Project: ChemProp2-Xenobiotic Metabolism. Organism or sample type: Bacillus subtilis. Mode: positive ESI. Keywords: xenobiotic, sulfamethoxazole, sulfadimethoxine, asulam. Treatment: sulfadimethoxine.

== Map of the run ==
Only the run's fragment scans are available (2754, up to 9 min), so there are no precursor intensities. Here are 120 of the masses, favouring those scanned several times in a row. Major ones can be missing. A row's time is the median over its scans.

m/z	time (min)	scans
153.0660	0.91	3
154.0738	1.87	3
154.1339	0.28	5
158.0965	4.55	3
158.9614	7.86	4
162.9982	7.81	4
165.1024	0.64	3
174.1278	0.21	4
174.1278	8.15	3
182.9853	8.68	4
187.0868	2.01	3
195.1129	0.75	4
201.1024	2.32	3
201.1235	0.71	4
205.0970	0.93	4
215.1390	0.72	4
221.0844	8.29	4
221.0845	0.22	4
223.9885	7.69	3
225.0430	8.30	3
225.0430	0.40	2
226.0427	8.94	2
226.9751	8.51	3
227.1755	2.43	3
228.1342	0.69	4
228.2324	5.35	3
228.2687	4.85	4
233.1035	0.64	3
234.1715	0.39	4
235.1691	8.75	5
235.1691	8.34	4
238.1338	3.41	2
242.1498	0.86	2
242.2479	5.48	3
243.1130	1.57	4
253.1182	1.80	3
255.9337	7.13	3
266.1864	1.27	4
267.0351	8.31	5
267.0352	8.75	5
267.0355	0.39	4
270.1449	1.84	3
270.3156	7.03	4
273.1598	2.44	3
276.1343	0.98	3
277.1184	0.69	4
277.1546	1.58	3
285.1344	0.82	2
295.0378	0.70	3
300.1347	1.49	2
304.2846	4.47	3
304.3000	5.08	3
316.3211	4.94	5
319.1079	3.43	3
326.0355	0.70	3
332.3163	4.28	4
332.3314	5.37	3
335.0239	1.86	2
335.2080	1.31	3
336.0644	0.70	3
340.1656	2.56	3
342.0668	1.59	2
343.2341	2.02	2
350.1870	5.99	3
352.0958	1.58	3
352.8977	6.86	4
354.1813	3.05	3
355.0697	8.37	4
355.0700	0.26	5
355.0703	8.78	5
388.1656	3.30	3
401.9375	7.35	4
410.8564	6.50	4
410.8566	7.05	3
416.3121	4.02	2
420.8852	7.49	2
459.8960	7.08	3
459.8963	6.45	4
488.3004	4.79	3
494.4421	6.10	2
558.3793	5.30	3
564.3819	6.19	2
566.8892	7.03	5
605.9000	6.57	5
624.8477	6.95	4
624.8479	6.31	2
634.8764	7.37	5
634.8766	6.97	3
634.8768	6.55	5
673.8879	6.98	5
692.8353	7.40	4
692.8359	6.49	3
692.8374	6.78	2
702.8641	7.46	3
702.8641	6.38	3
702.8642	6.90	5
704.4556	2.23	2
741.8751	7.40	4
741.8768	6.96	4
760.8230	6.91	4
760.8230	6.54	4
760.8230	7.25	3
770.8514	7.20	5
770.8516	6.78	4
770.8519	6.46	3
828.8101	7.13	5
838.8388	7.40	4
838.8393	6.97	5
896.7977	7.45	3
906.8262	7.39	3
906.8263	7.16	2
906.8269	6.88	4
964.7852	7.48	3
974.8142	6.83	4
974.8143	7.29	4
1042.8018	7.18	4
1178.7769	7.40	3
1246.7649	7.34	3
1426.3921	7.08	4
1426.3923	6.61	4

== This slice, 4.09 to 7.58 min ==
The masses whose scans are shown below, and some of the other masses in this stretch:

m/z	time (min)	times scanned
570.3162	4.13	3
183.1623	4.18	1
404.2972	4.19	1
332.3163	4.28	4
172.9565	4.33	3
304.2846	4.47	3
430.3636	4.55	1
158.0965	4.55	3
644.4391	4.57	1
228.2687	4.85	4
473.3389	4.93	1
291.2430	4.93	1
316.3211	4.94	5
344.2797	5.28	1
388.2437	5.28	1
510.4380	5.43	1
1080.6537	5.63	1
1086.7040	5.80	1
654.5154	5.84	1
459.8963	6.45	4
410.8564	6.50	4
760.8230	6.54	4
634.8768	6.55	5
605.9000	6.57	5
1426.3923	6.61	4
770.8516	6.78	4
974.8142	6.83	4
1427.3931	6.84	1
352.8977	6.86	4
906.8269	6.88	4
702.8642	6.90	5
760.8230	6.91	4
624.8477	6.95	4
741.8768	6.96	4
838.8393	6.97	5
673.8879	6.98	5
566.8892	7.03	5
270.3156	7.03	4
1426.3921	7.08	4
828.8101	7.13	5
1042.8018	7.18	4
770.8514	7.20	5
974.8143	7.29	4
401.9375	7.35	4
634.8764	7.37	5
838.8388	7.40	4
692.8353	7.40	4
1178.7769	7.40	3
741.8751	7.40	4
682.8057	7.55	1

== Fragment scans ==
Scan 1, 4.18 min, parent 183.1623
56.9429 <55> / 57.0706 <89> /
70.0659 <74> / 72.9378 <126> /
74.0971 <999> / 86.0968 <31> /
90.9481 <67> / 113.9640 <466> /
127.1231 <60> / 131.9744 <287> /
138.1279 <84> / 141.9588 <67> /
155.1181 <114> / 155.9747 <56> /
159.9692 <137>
Low-mass fragments fit 138.1279 C9H16N+, 127.1231 C7H15N2+.

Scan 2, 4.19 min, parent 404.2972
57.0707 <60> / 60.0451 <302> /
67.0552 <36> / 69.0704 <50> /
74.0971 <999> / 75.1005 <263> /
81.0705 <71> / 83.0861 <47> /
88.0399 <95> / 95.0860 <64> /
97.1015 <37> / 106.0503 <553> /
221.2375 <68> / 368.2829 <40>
Low-mass fragments fit 106.0503 C3H8NO3+, 95.0860 C7H11+, 88.0399 C3H6NO2+, 69.0704 C5H9+.

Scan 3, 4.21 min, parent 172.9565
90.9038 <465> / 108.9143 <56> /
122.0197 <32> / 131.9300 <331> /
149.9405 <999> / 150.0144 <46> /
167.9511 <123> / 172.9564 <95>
Likely inorganic or metal-containing ion. Estimated probability 0.80.

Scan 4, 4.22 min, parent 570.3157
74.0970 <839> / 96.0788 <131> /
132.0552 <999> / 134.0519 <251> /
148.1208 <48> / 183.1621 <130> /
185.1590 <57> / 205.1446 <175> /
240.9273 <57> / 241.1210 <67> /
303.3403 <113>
Tentative formulas, best first: C27H50NNaO8P+ 0.12. Low-mass fragments fit 74.0970 C4H12N+.

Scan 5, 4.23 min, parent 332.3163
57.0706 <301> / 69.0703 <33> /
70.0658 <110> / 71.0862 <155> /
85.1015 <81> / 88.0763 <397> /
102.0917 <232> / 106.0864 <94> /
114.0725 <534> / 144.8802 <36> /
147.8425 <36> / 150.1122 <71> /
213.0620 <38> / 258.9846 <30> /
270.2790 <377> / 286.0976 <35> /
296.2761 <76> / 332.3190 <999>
Low-mass fragments fit 106.0864 C4H12NO2+, 102.0917 C5H12NO+, 88.0763 C4H10NO+, 85.1015 C6H13+, 69.0703 C5H9+.

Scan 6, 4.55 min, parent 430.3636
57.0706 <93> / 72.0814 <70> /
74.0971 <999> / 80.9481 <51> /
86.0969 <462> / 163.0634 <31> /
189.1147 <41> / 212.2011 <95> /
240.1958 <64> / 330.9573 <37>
Low-mass fragments fit 86.0969 C5H12N+, 72.0814 C4H10N+.

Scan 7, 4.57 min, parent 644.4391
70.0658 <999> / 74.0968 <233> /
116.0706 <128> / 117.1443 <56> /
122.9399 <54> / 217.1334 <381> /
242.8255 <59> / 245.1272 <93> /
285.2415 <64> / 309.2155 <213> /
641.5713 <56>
Low-mass fragments fit 116.0706 C5H10NO2+, 74.0968 C4H12N+.

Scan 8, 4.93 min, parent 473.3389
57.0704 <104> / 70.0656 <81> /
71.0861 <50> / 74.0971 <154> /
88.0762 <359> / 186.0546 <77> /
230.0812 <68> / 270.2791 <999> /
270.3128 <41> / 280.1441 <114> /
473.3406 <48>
Tentative formulas, best first: C28H45N2O4+ 0.09. Low-mass fragments fit 88.0762 C4H10NO+, 71.0861 C5H11+, 70.0656 C4H8N+, 57.0704 C4H9+.

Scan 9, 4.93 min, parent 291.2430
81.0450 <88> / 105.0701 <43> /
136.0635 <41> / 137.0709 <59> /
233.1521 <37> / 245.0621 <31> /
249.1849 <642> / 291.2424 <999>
Low-mass fragments fit 137.0709 C7H9N2O+, 105.0701 C8H9+, 81.0450 C4H5N2+.

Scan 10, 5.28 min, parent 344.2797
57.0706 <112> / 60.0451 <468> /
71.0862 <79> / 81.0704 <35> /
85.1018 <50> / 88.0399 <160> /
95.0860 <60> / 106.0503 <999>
Level 2: Ser-C16:0 | C19H37NO4 | [M+H]+ | CCCCCCCCCCCCCCCC(=O)NC(CO)C(=O)O Chain, branch and double-bond positions are not determined.
Annotated peaks: 106.0503: C3H8NO3+; 95.0860: C7H11+; 88.0399: C3H6NO2+; 85.1018: C6H13+; 81.0704: C6H9+; 71.0862: C5H11+; 60.0451: C2H6NO+; 57.0706: C4H9+

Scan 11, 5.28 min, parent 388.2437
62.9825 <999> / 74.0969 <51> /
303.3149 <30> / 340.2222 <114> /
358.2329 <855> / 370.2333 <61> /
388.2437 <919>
Appears at about the same time as scan 10, and together they fit one molecule, C19H37NO4, as [M+H]+ there and [M+2Na-H]+ here. Going by this scan only: Neutral losses: CH2O to 358.2329. Low-mass fragments fit 74.0969 C4H12N+.

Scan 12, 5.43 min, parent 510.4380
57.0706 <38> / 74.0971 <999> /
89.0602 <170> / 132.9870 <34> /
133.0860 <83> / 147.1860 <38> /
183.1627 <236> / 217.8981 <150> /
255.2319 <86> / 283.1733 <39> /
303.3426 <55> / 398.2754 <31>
Ion formula probably C27H60NO7+. Estimated probability 0.76.
Annotated peaks: 255.2319: C16H31O2+

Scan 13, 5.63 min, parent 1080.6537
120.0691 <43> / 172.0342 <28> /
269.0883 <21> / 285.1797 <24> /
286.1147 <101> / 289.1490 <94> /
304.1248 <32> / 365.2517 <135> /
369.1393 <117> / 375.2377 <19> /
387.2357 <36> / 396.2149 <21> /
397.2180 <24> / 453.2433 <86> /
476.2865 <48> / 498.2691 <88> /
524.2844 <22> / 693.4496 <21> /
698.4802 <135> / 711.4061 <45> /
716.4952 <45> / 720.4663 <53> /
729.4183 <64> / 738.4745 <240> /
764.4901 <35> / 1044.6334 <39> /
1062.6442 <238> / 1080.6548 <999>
Neutral losses: H2O to 1062.6442, 2 H2O to 1044.6334.

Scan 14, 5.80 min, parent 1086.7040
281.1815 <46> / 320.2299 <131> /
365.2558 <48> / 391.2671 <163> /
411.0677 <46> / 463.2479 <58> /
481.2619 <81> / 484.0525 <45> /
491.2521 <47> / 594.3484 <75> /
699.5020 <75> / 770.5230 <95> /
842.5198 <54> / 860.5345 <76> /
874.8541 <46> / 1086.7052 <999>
[M+Na]+ of C55H97N7O13; a weak lead is Pumilacidin D, CC(C)CCCCCCCCCCCC1CC(O)=NC(CCC(=O)O)C(O)=NC(CC(C)C)C(O)=NC(CC(C)C)C(O)=NC(CC(C)C)C(O)=NC(CC(=O)O)C(O)=NC(CC(C)C)C(O)=NC(C(C)C)C(=O)O1 or something close to it. Estimated probability 0.50. Class: Peptidomimetics.
Annotated peaks: 1086.7052: C55H97N7NaO13+ precursor; 391.2671: C16H35N6O5+; 365.2558: C19H33N4O3+; 320.2299: C13H30N5O4+

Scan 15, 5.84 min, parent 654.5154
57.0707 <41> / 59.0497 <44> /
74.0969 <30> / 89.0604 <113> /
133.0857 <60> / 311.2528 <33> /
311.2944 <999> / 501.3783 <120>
[M+NH4]+ of C34H68O10; a weak lead is CCCCCCCCCCCCCCCCCC(=O)OCCOCCOCCOCCOCCOCCOCCOCCO or something close to it. Estimated probability 0.65. Class: Fatty Acyls.
Annotated peaks: 311.2944: C20H39O2+; 59.0497: C3H7O+; 57.0707: C4H9+

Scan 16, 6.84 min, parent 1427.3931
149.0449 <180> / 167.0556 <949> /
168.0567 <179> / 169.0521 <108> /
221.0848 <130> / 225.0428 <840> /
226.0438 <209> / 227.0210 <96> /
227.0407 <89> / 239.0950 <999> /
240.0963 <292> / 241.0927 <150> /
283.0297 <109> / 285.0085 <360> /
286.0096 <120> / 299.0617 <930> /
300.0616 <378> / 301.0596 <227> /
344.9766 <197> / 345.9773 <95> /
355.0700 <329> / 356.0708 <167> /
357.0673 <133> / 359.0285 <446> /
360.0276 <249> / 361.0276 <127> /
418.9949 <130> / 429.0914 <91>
Likely siloxane background ion. Estimated probability 0.95.

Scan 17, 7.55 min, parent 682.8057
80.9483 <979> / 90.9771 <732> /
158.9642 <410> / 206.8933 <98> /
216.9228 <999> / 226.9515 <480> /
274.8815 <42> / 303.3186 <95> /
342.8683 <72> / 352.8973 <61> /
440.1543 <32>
Likely inorganic or metal-containing ion. Estimated probability 0.80.

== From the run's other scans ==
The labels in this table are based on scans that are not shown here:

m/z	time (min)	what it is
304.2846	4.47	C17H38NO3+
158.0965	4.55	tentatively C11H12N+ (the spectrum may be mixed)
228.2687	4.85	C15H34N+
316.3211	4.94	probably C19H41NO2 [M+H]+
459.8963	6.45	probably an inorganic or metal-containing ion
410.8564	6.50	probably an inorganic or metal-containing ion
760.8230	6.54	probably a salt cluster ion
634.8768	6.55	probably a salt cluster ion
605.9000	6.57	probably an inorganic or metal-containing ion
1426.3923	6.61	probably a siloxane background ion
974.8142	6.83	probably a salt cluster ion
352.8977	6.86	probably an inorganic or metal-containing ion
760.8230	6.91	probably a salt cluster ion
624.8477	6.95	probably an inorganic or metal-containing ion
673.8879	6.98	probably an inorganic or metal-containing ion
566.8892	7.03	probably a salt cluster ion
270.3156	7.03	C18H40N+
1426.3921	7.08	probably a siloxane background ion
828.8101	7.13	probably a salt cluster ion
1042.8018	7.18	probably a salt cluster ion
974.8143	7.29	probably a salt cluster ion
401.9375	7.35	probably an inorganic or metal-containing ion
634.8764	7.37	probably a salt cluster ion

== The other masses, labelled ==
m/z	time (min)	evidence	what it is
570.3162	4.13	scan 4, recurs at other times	no label (perhaps background, or a peak's tail)
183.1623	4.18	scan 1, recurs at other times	no label (perhaps background, or a peak's tail)
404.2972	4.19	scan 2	no label
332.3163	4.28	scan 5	no label
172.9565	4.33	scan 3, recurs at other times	probably an inorganic or metal-containing ion (perhaps background, or a peak's tail)
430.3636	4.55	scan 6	no label
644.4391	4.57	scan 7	no label
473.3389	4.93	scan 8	no label
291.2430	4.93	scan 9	no label
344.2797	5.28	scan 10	putatively Ser-C16:0 or an isomer, C19H37NO4 [M+H]+
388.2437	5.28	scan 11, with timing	probably [M+2Na-H]+ of the molecule that gives 344.2797 (putatively Ser-C16:0 or an isomer)
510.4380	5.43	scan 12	tentatively C27H60NO7+
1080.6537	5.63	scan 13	no label
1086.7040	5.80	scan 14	tentatively Pumilacidin D or an isomer, C55H97N7O13 [M+Na]+
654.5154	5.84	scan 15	tentatively CCCCCCCCCCCCCCCCCC(=O)OCCOCCOCCOCCOCCOCCOCCOCCO or an isomer, C34H68O10 [M+NH4]+, usually a lab contaminant
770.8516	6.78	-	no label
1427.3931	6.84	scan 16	probably a siloxane background ion
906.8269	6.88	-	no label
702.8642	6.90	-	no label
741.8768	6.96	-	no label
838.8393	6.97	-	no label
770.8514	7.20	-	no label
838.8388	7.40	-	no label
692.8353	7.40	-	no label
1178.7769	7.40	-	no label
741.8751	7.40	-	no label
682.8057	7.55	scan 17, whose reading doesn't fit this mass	no label

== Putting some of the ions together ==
- At 5.28 min, 2 masses probably come from one molecule, putatively Ser-C16:0 or an isomer (C19H37NO4): 344.2797 [M+H]+ and 388.2437 [M+2Na-H]+.